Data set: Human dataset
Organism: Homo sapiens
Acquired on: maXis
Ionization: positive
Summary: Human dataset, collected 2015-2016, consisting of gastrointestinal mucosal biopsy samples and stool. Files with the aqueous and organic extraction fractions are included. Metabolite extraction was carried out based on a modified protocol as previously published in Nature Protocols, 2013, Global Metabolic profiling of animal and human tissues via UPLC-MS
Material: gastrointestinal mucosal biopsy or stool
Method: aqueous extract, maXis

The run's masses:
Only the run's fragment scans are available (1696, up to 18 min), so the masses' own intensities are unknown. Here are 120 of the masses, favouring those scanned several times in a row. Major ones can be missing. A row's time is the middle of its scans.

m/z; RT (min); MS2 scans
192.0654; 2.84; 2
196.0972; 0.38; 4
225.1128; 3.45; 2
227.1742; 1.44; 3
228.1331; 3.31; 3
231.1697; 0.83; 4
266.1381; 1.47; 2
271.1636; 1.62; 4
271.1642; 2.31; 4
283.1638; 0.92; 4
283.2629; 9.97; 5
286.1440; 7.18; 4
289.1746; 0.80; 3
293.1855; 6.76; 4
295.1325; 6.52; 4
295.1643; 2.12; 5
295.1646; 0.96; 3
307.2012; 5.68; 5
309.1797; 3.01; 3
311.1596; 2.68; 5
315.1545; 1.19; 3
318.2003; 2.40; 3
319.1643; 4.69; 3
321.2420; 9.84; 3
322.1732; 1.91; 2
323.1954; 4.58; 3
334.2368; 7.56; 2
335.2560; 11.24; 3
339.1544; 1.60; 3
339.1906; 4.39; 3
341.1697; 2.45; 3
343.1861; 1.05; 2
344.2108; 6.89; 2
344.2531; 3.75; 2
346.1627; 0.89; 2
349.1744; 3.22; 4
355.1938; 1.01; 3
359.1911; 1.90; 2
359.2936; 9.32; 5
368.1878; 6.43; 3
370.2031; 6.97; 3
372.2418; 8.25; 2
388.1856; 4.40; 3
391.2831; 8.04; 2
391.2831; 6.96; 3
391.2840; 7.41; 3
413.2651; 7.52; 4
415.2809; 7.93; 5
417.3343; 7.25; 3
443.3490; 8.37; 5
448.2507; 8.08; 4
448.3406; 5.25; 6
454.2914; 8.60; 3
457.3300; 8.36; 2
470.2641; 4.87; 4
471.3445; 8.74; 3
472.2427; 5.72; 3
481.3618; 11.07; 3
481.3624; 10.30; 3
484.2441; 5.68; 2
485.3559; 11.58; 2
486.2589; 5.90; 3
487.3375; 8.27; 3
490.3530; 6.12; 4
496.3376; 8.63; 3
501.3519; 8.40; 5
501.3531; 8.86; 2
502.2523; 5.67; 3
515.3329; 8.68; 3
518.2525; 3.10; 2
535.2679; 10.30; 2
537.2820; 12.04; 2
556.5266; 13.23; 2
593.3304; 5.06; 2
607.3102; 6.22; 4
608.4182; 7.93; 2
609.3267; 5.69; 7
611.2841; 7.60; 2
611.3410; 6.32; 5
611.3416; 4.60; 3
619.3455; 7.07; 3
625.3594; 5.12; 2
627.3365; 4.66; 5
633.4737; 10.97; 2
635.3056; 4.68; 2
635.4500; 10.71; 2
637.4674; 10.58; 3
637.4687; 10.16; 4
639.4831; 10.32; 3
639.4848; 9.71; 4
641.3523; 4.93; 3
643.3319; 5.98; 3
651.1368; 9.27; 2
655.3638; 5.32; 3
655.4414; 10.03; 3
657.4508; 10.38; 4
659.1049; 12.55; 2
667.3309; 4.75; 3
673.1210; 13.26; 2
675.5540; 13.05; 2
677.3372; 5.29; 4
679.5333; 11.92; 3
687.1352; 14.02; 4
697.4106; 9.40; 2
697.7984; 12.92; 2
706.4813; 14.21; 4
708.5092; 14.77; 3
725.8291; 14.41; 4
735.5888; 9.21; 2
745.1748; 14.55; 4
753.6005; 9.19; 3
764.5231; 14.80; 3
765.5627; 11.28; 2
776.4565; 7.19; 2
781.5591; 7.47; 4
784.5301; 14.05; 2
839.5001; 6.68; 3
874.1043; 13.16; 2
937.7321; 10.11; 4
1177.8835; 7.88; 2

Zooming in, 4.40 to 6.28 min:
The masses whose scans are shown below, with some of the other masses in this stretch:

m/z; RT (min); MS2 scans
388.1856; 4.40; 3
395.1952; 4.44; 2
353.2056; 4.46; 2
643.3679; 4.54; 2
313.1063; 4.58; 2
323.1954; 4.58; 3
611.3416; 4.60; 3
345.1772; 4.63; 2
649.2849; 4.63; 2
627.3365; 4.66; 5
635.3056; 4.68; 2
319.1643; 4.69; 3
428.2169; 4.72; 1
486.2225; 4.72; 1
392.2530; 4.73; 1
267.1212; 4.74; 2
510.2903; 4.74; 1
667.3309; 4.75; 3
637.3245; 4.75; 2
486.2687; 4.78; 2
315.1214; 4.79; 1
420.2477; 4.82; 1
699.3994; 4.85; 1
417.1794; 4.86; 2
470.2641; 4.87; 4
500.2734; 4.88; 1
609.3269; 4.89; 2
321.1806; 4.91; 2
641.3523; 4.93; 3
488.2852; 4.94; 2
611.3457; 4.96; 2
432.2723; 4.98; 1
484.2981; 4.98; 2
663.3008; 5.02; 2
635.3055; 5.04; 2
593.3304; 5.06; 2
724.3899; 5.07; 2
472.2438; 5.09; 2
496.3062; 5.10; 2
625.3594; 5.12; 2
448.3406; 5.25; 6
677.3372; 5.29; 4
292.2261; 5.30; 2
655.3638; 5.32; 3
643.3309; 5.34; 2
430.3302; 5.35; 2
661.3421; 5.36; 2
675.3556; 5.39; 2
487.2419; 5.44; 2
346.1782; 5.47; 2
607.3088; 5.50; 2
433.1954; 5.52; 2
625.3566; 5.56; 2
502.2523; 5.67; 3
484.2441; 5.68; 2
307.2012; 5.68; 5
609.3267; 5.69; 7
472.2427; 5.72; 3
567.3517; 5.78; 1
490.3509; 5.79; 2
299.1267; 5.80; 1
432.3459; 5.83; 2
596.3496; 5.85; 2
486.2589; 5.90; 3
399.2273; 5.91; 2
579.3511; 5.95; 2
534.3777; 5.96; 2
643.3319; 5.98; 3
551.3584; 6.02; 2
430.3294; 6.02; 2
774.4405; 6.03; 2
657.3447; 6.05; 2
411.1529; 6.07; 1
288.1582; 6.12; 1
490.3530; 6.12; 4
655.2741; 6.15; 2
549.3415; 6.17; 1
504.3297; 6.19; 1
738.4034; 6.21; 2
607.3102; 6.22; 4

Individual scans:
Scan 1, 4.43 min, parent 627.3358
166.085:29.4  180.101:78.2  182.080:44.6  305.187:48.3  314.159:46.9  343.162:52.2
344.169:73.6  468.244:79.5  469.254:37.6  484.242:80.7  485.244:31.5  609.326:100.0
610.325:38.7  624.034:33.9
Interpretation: Ion formula probably C33H47N4O8+. Confidence 0.51.
Peak assignments:
m/z 609.326 C33H45N4O7+ (H2O lost)
m/z 484.242 C26H34N3O6+ (C7H13NO2 lost)
m/z 469.254 C23H37N2O8+ (C10H10N2 lost)
m/z 468.244 C23H36N2O8+•
m/z 344.169 C16H26NO7+
m/z 314.159 C15H24NO6+
m/z 305.187 C17H25N2O3+
m/z 182.080 C9H12NO3+
m/z 180.101 C10H14NO2+
m/z 166.085 C7H10N4O+•

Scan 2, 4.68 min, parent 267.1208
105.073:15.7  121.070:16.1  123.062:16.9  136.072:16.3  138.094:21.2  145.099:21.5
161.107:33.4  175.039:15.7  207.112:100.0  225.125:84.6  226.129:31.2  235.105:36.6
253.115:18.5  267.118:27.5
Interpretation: Ion formula probably C14H19O5+. This scan alone may not settle the call. Some main peaks are unassigned, so the spectrum may be mixed.

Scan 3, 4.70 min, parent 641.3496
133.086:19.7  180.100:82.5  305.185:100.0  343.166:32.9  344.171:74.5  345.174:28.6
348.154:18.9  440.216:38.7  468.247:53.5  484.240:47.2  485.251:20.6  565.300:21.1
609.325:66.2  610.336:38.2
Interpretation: Precursor loses CH4O to 609.325. Formula: undetermined. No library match.

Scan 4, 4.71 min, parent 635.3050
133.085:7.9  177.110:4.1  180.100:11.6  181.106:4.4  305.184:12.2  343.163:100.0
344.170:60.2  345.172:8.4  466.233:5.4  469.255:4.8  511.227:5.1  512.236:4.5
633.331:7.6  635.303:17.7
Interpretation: Ion formula probably C34H43N4O8+. The call may need more than this one scan. Confidence 0.64.
Peak assignments:
m/z 635.303 C34H43N4O8+ (precursor)
m/z 512.236 C27H34N3O7+ (C7H9NO lost)
m/z 466.233 C26H32N3O5+ (C8H11NO3 lost)
m/z 344.170 C16H26NO7+
m/z 343.163 C19H23N2O4+

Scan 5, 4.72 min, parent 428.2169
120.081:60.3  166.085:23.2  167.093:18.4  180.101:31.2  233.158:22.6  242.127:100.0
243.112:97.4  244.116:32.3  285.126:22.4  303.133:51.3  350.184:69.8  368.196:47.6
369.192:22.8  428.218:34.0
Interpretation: C23H30N3O5+; most likely C23H29N3O5 as [M+H]+. No structure assigned. This scan alone may not settle the call. Confidence 0.75.
Peak assignments:
m/z 428.218 C23H30N3O5+ (precursor)
m/z 369.192 C22H27NO4+•
m/z 368.196 C21H26N3O3+ (C2H4O2 lost)
m/z 303.133 C16H19N2O4+ (C7H11NO lost)
m/z 285.126 C21H17O+
m/z 243.112 C14H15N2O2+ (C9H15NO3 lost)
m/z 242.127 C14H16N3O+ (C9H14O4 lost)
m/z 180.101 C10H14NO2+
m/z 167.093 C9H13NO2+•
m/z 166.085 C9H12NO2+
m/z 120.081 C8H10N+

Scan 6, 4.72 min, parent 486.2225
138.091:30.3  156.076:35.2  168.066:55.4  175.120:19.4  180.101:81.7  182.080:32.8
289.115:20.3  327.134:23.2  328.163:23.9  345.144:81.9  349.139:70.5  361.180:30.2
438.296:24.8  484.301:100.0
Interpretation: Formula: undetermined. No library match.

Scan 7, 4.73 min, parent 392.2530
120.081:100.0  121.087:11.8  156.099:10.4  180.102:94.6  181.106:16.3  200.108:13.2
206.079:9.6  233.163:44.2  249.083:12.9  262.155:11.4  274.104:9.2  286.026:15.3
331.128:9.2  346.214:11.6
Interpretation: C21H34N3O4+; most likely C21H33N3O4 as [M+H]+. No structure assigned. Confidence 0.77.
Ranked candidates for C21H33N3O4 [M+H]+:
Phe-Leu-Leu, CC(C)CC(NC(=O)C(CC(C)C)NC(=O)C(N)Cc1ccccc1)C(=O)O 0.15
Ile-Phe-Leu, CCC(C)C(N)C(=O)NC(Cc1ccccc1)C(=O)NC(CC(C)C)C(=O)O 0.06
Phe-Ile-Ile, CCC(C)C(NC(=O)C(NC(=O)C(N)Cc1ccccc1)C(C)CC)C(=O)O 0.06
Phe-Leu-Ile, CCC(C)C(NC(=O)C(CC(C)C)NC(=O)C(N)Cc1ccccc1)C(=O)O 0.06
Leu-Phe-Leu, CC(C)CC(N)C(=O)NC(Cc1ccccc1)C(=O)NC(CC(C)C)C(=O)O 0.06
not listed 0.61
Peak assignments:
m/z 262.155 C14H20N3O2+ (C7H14O2 lost)
m/z 233.163 C14H21N2O+ (C7H13NO3 lost)
m/z 180.102 C10H14NO2+
m/z 120.081 C8H10N+

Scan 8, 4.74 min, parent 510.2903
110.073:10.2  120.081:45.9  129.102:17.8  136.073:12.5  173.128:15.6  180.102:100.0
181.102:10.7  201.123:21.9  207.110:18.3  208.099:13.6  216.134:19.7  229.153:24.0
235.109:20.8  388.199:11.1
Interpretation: By mass alone: 120.081 C8H10N+. Formula: undetermined. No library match.

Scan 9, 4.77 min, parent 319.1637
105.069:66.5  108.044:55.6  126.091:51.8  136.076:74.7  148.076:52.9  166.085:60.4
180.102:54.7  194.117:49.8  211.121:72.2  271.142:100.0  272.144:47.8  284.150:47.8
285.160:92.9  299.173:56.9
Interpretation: Ion formula probably C17H23N2O4+. This scan alone may not settle the call. Confidence 0.72.
Peak assignments:
m/z 284.150 C17H20N2O2+•
m/z 211.121 C14H15N2+ (C3H8O4 lost)
m/z 194.117 C11H16NO2+ (C6H7NO2 lost)
m/z 180.102 C10H14NO2+ (C7H9NO2 lost)
m/z 166.085 C9H12NO2+ (C8H11NO2 lost)
m/z 148.076 C9H10NO+ (C8H13NO3 lost)
m/z 136.076 C8H10NO+ (C9H13NO3 lost)
m/z 126.091 C7H12NO+ (C10H11NO3 lost)
m/z 108.044 C6H6NO+
m/z 105.069 C8H9+

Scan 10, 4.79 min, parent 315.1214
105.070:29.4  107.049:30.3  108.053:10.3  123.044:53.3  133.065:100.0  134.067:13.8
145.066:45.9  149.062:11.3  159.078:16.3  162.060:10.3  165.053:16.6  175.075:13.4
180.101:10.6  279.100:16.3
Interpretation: C18H19O5+; most likely C18H18O5 as [M+H]+. No structure assigned. Confidence 0.90.
Ranked candidates for C18H18O5 [M+H]+:
5-Hydroxyenterolactone, O=C1OCC(Cc2cccc(O)c2)C1Cc1cc(O)cc(O)c1 0.21
4'-Hydroxyenterolactone, O=C1OCC(Cc2ccc(O)c(O)c2)C1Cc1cccc(O)c1 0.10
4-Hydroxyenterolactone, O=C1OCC(Cc2cccc(O)c2)C1Cc1ccc(O)c(O)c1 0.08
2-Hydroxyenterolactone, O=C1OCC(Cc2cccc(O)c2)C1Cc1cccc(O)c1O 0.04
6-Hydroxyenterolactone, O=C1OCC(Cc2cccc(O)c2)C1Cc1cc(O)ccc1O 0.04
not listed 0.53
Peak assignments:
m/z 279.100 C18H15O3+ (2 H2O lost)
m/z 175.075 C11H11O2+ (C7H8O3 lost)
m/z 165.053 C9H9O3+ (C9H10O2 lost)
m/z 145.066 C10H9O+ (C8H10O4 lost)
m/z 133.065 C9H9O+ (C9H10O4 lost)
m/z 123.044 C7H7O2+ (C11H12O3 lost)
m/z 107.049 C7H7O+
m/z 105.070 C8H9+

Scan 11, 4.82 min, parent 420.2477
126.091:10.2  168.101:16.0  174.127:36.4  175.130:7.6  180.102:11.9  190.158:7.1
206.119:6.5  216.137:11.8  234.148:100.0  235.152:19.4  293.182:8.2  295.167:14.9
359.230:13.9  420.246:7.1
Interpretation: Ion formula probably C22H34N3O5+. Confidence 0.76.
Peak assignments:
m/z 359.230 C21H31N2O3+ (CH3NO2 lost)
m/z 295.167 C15H23N2O4+ (C7H11NO lost)
m/z 234.148 C14H20NO2+ (C8H14N2O3 lost)
m/z 216.137 C14H18NO+
m/z 206.119 C12H16NO2+
m/z 190.158 C13H20N+
m/z 180.102 C10H14NO2+
m/z 174.127 C12H16N+
m/z 168.101 C9H14NO2+
m/z 126.091 C7H12NO+

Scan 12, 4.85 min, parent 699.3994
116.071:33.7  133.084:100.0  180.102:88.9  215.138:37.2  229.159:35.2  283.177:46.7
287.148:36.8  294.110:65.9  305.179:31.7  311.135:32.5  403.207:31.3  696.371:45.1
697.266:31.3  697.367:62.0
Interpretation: By mass alone: 116.071 C5H10NO2+. Formula: undetermined. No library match.

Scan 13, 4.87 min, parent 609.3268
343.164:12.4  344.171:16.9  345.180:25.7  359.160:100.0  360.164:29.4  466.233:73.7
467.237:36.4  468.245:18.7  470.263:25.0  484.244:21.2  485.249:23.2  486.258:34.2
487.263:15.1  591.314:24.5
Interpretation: C33H45N4O7+; most likely C33H44N4O7 as [M+H]+. No structure assigned. Confidence 0.96. Likely class: Tetrapyrroles and derivatives.
Peak assignments:
m/z 591.314 C33H43N4O6+ (H2O lost)
m/z 486.258 C26H36N3O6+ (C7H9NO lost)
m/z 485.249 C26H35N3O6+•
m/z 484.244 C26H34N3O6+ (C7H11NO lost)
m/z 470.263 C26H36N3O5+ (C7H9NO2 lost)
m/z 466.233 C26H32N3O5+ (C7H13NO2 lost)
m/z 359.160 C19H23N2O5+
m/z 345.180 C19H25N2O4+
m/z 344.171 C16H26NO7+
m/z 343.164 C19H23N2O4+

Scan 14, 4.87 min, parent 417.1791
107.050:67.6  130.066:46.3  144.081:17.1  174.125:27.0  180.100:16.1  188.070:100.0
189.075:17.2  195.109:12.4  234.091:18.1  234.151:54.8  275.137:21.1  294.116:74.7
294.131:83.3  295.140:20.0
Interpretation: C25H25N2O4+; most likely C25H24N2O4 as [M+H]+. No structure assigned. This scan alone may not settle the call. Confidence 0.93.
Peak assignments:
m/z 294.116 C21H14N2+•
m/z 275.137 C15H19N2O3+ (C10H6O lost)
m/z 234.091 C16H12NO+ (C9H13NO3 lost)
m/z 188.070 C11H10NO2+
m/z 180.100 C10H14NO2+
m/z 144.081 C10H10N+
m/z 130.066 C9H8N+
m/z 107.050 C7H7O+

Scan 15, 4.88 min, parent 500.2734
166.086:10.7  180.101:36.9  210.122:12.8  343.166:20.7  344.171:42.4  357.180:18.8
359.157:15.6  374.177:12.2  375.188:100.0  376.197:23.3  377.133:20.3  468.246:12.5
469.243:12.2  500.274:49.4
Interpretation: Precursor loses CH4O to 468.246. Formula: undetermined. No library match.

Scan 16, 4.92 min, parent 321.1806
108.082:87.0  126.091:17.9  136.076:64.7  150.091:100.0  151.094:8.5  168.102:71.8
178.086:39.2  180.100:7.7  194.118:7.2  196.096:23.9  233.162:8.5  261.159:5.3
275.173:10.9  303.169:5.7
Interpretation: C17H25N2O4+; most likely C17H24N2O4 as [M+H]+. No structure assigned. Confidence 0.91.
Peak assignments:
m/z 303.169 C17H23N2O3+ (H2O lost)
m/z 275.173 C16H23N2O2+ (CH2O2 lost)
m/z 261.159 C15H21N2O2+ (C2H4O2 lost)
m/z 196.096 C10H14NO3+ (C7H11NO lost)
m/z 194.118 C11H16NO2+ (C6H9NO2 lost)
m/z 180.100 C10H14NO2+ (C7H11NO2 lost)
m/z 178.086 C10H12NO2+ (C7H13NO2 lost)
m/z 168.102 C9H14NO2+ (C8H11NO2 lost)
m/z 150.091 C9H12NO+ (C8H13NO3 lost)
m/z 136.076 C8H10NO+ (C9H15NO3 lost)
m/z 126.091 C7H12NO+ (C10H13NO3 lost)
m/z 108.082 C7H10N+

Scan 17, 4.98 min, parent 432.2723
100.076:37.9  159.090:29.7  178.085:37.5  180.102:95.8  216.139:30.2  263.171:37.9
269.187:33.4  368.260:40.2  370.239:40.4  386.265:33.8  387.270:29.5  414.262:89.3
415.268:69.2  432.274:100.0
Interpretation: Ion formula probably C25H38NO5+.

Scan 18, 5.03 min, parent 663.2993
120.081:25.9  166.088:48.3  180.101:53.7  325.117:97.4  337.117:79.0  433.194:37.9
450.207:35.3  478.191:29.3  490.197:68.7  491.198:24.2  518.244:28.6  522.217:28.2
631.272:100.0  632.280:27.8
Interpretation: C35H43N4O9+; most likely C35H42N4O9 as [M+H]+. No structure assigned. Confidence 0.90. Likely class: Tetrapyrroles and derivatives.
Ranked candidates for C35H42N4O9 [M+H]+:
COC(=O)C1C(=O)c2c([nH]c(Cc3[nH]c(C=O)c(C)c3CCO)c2C)C1c1[nH]c(CC2NC(=O)C(CCO)=C2C)c(C)c1CCC(=O)O (in silico) 0.22
not listed 0.78
Peak assignments:
m/z 632.280 C34H40N4O8+•
m/z 631.272 C34H39N4O8+ (CH4O lost)
m/z 522.217 C32H30N2O5+•
m/z 518.244 C33H32N3O3+
m/z 490.197 C27H28N3O6+ (C8H15NO3 lost)
m/z 478.191 C23H30N2O9+•
m/z 450.207 C30H28NO3+
m/z 337.117 C19H17N2O4+
m/z 325.117 C18H17N2O4+
m/z 180.101 C10H14NO2+
m/z 120.081 C8H10N+

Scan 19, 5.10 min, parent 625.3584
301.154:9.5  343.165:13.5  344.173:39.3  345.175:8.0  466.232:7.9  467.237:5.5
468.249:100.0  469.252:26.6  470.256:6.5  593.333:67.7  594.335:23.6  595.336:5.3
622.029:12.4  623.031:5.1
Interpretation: C34H49N4O7+; most likely C34H48N4O7 as [M+H]+. No structure assigned. Confidence 0.94. Likely class: Tetrapyrroles and derivatives.
Peak assignments:
m/z 593.333 C33H45N4O6+ (CH4O lost)
m/z 468.249 C26H34N3O5+ (C8H15NO2 lost)
m/z 466.232 C26H32N3O5+ (C8H17NO2 lost)
m/z 343.165 C19H23N2O4+
m/z 301.154 C17H21N2O3+

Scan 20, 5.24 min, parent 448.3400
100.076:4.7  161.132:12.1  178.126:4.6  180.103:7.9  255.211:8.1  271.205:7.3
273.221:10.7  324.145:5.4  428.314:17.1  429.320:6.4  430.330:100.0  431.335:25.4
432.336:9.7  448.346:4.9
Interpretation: The ion is C27H46NO4+. Confidence 1.00. Likely class: Steroids and steroid derivatives.
Peak assignments:
m/z 448.346 C27H46NO4+ (precursor)
m/z 430.330 C27H44NO3+ (H2O lost)
m/z 273.221 C19H29O+ (C8H17NO3 lost)
m/z 271.205 C19H27O+ (C8H19NO3 lost)
m/z 255.211 C19H27+ (C8H19NO4 lost)
m/z 161.132 C12H17+
m/z 100.076 C5H10NO+

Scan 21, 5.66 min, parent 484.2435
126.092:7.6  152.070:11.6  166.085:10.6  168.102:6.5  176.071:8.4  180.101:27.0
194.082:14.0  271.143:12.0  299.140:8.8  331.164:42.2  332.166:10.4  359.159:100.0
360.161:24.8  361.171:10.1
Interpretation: Ion formula probably C26H34N3O6+. Confidence 0.66.
Peak assignments:
m/z 359.159 C19H23N2O5+ (C7H11NO lost)
m/z 331.164 C18H23N2O4+ (C8H11NO2 lost)
m/z 299.140 C17H19N2O3+ (C9H15NO3 lost)
m/z 271.143 C16H19N2O2+
m/z 194.082 C10H12NO3+
m/z 180.101 C10H14NO2+
m/z 176.071 C10H10NO2+
m/z 168.102 C9H14NO2+
m/z 166.085 C9H12NO2+
m/z 152.070 C8H10NO2+

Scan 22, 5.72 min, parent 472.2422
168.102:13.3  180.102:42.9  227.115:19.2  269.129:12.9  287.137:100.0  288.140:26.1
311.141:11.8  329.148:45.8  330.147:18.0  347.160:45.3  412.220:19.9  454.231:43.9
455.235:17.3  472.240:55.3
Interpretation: C25H34N3O6+; most likely C25H33N3O6 as [M+H]+. No structure assigned. Confidence 0.94.
Peak assignments:
m/z 472.240 C25H34N3O6+ (precursor)
m/z 454.231 C25H32N3O5+ (H2O lost)
m/z 412.220 C23H30N3O4+ (C2H4O2 lost)
m/z 347.160 C18H23N2O5+ (C7H11NO lost)
m/z 330.147 C22H20NO2+
m/z 329.148 C18H21N2O4+ (C7H13NO2 lost)
m/z 287.137 C16H19N2O3+ (C9H15NO3 lost)
m/z 269.129 C16H17N2O2+
m/z 227.115 C11H17NO4+•
m/z 180.102 C10H14NO2+
m/z 168.102 C9H14NO2+

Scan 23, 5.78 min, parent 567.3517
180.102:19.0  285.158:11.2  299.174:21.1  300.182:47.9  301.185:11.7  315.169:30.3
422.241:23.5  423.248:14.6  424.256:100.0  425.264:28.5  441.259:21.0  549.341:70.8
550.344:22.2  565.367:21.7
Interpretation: Precursor loses H2O to 549.341. Candidate ion formulas, none certain: C32H47N4O5+, score 0.18. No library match.

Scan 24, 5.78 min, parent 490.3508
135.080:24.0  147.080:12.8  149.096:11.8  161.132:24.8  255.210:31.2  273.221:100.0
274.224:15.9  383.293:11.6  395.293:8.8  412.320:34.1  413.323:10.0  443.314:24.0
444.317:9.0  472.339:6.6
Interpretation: C29H48NO5+; most likely C29H47NO5 as [M+H]+. No structure assigned. Confidence 0.95. Likely class: Steroids and steroid derivatives.
Ranked candidates for C29H47NO5 [M+H]+:
CC(=O)OC1CC(CO)CNC12OC1CC3C4CCC5CC(O)CCC5(C)C4CCC3(C)C1C2C (in silico) 0.10
not listed 0.90
Peak assignments:
m/z 472.339 C29H46NO4+ (H2O lost)
m/z 443.314 C28H43O4+ (CH5NO lost)
m/z 412.320 C27H42NO2+ (C2H6O3 lost)
m/z 395.293 C27H39O2+
m/z 383.293 C26H39O2+ (C3H9NO3 lost)
m/z 273.221 C19H29O+
m/z 255.210 C19H27+
m/z 161.132 C12H17+
m/z 149.096 C10H13O+
m/z 147.080 C10H11O+
m/z 135.080 C9H11O+

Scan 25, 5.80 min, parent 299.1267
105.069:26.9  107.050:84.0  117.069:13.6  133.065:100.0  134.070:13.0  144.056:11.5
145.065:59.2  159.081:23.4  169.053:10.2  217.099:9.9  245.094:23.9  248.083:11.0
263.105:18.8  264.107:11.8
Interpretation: Tentative: Enterolactone (C18H18O4, [M+H]+), O=C1OCC(Cc2cccc(O)c2)C1Cc1cccc(O)c1, or a close isomer. Belongs to Lignans, neolignans and related compounds / Furanoid lignans.
Peak assignments:
m/z 263.105 C18H15O2+ (2 H2O lost)
m/z 248.083 C17H12O2+•
m/z 245.094 C18H13O+ (3 H2O lost)
m/z 217.099 C17H13+
m/z 159.081 C11H11O+ (C7H8O3 lost)
m/z 145.065 C10H9O+ (C8H10O3 lost)
m/z 133.065 C9H9O+ (C9H10O3 lost)
m/z 107.050 C7H7O+ (C11H12O3 lost)
m/z 105.069 C8H9+ (C10H10O4 lost)

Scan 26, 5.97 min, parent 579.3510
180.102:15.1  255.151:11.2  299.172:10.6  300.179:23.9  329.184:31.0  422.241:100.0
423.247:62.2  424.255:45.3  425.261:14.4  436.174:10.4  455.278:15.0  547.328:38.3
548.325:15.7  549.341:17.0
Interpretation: Ion formula probably C33H47N4O5+. Confidence 0.82.
Peak assignments:
m/z 549.341 C32H45N4O4+ (CH2O lost)
m/z 547.328 C32H43N4O4+ (CH4O lost)
m/z 455.278 C28H39O5+ (C5H8N4 lost)
m/z 422.241 C25H32N3O3+ (C8H15NO2 lost)
m/z 300.179 C15H26NO5+
m/z 180.102 C10H14NO2+

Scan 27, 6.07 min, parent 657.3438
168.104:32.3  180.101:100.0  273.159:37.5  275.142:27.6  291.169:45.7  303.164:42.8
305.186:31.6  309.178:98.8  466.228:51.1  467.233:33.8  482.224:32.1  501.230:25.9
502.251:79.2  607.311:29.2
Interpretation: Formula: undetermined. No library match.

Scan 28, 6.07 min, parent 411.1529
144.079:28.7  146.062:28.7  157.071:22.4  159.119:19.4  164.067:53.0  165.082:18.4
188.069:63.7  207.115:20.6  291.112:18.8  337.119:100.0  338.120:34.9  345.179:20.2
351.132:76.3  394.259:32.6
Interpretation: The ion is C22H23N2O6+. This scan alone may not settle the call. Confidence 0.92.
Peak assignments:
m/z 351.132 C20H19N2O4+ (C2H4O2 lost)
m/z 337.119 C19H17N2O4+ (C3H6O2 lost)
m/z 291.112 C18H15N2O2+ (C4H8O4 lost)
m/z 188.069 C11H10NO2+

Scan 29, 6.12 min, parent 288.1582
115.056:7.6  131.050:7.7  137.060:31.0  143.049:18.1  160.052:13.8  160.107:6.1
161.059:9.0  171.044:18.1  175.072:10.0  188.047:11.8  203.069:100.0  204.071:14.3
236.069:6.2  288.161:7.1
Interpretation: The ion is C17H22NO3+. Confidence 1.00. Likely class: Phenols.
Peak assignments:
m/z 288.161 C17H22NO3+ (precursor)
m/z 203.069 C12H11O3+ (C5H11N lost)
m/z 188.047 C11H8O3+•
m/z 171.044 C11H7O2+ (C6H15NO lost)
m/z 161.059 C10H9O2+ (C7H13NO lost)
m/z 160.052 C10H8O2+•
m/z 143.049 C10H7O+ (C7H15NO2 lost)
m/z 137.060 C8H9O2+ (C9H13NO lost)
m/z 131.050 C9H7O+ (C8H15NO2 lost)

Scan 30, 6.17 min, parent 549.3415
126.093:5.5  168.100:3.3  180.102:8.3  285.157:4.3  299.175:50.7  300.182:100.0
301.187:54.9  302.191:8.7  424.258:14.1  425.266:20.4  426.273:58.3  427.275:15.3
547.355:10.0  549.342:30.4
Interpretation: C32H45N4O4+; most likely C32H44N4O4 as [M+H]+. No structure assigned. Confidence 0.92.
Peak assignments:
m/z 549.342 C32H45N4O4+ (precursor)
m/z 426.273 C25H36N3O3+ (C7H9NO lost)
m/z 425.266 C27H37O4+ (C5H8N4 lost)
m/z 424.258 C25H34N3O3+ (C7H11NO lost)
m/z 301.187 C13H25N4O4+
m/z 300.182 C18H24N2O2+•
m/z 299.175 C18H23N2O2+
m/z 285.157 C12H21N4O4+
m/z 180.102 C10H14NO2+

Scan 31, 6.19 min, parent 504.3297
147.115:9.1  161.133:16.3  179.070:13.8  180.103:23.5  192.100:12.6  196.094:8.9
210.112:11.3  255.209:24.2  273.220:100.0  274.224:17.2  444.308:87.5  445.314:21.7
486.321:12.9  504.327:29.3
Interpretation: C29H46NO6+; most likely C29H45NO6 as [M+H]+. No structure assigned. Confidence 0.94. Likely class: Steroids and steroid derivatives.
Ranked candidates for C29H45NO6 [M+H]+:
CC(=O)OC1CC(C(=O)O)CNC12OC1CC3C4CCC5CC(O)CCC5(C)C4CCC3(C)C1C2C (in silico) 0.11
not listed 0.89
Peak assignments:
m/z 504.327 C29H46NO6+ (precursor)
m/z 486.321 C29H44NO5+ (H2O lost)
m/z 444.308 C27H42NO4+ (C2H4O2 lost)
m/z 273.220 C19H29O+
m/z 255.209 C19H27+
m/z 210.112 C11H16NO3+
m/z 179.070 C10H11O3+
m/z 161.133 C12H17+

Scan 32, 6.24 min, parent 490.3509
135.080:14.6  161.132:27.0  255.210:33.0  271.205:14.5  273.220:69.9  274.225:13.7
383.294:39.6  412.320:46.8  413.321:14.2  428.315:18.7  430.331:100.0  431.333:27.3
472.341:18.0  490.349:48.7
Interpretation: C29H48NO5+; most likely C29H47NO5 as [M+H]+. No structure assigned. Confidence 0.93. Likely class: Steroids and steroid derivatives.
Ranked candidates for C29H47NO5 [M+H]+:
CC(=O)OC1CC(CO)CNC12OC1CC3C4CCC5CC(O)CCC5(C)C4CCC3(C)C1C2C (in silico) 0.15
CC(=O)OC1CCC2(C)C(CCC3C2CCC2(C)C3CC3OC4(NCC(CO)CC4O)C(C)C32)C1 (in silico) 0.03
not listed 0.82
Peak assignments:
m/z 490.349 C29H48NO5+ (precursor)
m/z 472.341 C29H46NO4+ (H2O lost)
m/z 430.331 C27H44NO3+ (C2H4O2 lost)
m/z 428.315 C27H42NO3+ (C2H6O2 lost)
m/z 412.320 C27H42NO2+ (C2H6O3 lost)
m/z 383.294 C26H39O2+ (C3H9NO3 lost)
m/z 273.220 C19H29O+
m/z 271.205 C19H27O+
m/z 255.210 C19H27+
m/z 161.132 C12H17+
m/z 135.080 C9H11O+

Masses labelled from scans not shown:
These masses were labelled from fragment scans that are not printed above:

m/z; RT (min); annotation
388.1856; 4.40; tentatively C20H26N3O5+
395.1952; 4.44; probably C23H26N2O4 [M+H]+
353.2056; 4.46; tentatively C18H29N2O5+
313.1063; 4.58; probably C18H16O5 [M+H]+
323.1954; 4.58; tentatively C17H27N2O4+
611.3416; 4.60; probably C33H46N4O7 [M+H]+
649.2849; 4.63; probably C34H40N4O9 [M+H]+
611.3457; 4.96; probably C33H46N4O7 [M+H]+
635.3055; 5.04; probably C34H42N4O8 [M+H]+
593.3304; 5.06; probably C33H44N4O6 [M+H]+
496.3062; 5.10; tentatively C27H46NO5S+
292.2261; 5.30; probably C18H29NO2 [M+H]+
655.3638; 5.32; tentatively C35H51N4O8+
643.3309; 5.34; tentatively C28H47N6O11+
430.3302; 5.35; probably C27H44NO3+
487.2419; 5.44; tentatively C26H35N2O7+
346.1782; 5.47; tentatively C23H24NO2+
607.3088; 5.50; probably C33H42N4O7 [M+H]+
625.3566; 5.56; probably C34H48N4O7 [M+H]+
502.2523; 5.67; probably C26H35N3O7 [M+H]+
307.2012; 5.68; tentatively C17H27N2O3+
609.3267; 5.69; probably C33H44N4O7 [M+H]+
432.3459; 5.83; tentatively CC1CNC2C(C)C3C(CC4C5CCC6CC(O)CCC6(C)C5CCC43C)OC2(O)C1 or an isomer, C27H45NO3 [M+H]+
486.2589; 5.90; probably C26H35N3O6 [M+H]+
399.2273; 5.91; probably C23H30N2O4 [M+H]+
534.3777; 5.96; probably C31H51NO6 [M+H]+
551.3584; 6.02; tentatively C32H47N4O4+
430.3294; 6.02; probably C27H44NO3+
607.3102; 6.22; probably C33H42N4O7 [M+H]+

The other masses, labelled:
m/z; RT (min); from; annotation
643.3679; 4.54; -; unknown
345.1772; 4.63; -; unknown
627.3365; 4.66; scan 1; tentatively C33H47N4O8+
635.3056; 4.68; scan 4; tentatively C34H43N4O8+
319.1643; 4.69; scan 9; tentatively C17H23N2O4+
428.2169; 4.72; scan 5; probably C23H29N3O5 [M+H]+
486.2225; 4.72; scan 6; unknown
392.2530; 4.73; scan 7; probably C21H33N3O4 [M+H]+
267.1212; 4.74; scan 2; tentatively C14H19O5+ (the spectrum may be mixed)
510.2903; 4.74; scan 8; unknown
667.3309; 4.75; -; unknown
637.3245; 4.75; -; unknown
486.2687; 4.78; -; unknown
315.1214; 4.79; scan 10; probably C18H18O5 [M+H]+
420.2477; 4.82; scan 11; tentatively C22H34N3O5+
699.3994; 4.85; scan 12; unknown
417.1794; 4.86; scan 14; probably C25H24N2O4 [M+H]+
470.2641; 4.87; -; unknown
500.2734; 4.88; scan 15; unknown
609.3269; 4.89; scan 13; probably C33H44N4O7 [M+H]+
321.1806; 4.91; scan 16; probably C17H24N2O4 [M+H]+
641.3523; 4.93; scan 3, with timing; probably [2M+H]+ of the molecule that gives 321.1806 (C17H24N2O4)
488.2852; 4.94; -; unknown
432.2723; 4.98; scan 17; tentatively C25H38NO5+
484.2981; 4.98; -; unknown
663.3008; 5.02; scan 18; probably C35H42N4O9 [M+H]+
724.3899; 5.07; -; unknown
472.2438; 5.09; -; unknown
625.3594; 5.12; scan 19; probably C34H48N4O7 [M+H]+
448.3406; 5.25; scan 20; C27H46NO4+
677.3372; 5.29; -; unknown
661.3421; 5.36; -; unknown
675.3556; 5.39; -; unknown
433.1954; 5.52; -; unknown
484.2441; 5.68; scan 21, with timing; probably [M+H-H2O]+ of the molecule that gives 502.2523 (C26H35N3O7)
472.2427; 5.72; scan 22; probably C25H33N3O6 [M+H]+
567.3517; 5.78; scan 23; unknown
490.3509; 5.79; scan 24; probably C29H47NO5 [M+H]+
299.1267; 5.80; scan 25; tentatively Enterolactone or an isomer, C18H18O4 [M+H]+
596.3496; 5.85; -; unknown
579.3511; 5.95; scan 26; tentatively C33H47N4O5+
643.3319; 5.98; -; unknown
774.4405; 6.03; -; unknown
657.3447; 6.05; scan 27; unknown
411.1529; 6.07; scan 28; probably C22H23N2O6+
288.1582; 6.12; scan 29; C17H22NO3+
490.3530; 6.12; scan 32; probably C29H47NO5 [M+H]+
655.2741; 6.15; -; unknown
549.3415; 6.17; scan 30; probably C32H44N4O4 [M+H]+
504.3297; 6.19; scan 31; probably C29H45NO6 [M+H]+
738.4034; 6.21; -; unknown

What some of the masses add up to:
- At 4.91 min, 2 masses probably come from one molecule, C17H24N2O4: 321.1806 [M+H]+ and 641.3523 [2M+H]+.
- At 5.67 min, 2 masses probably come from one molecule, C26H35N3O7: 502.2523 [M+H]+ and 484.2441 [M+H-H2O]+.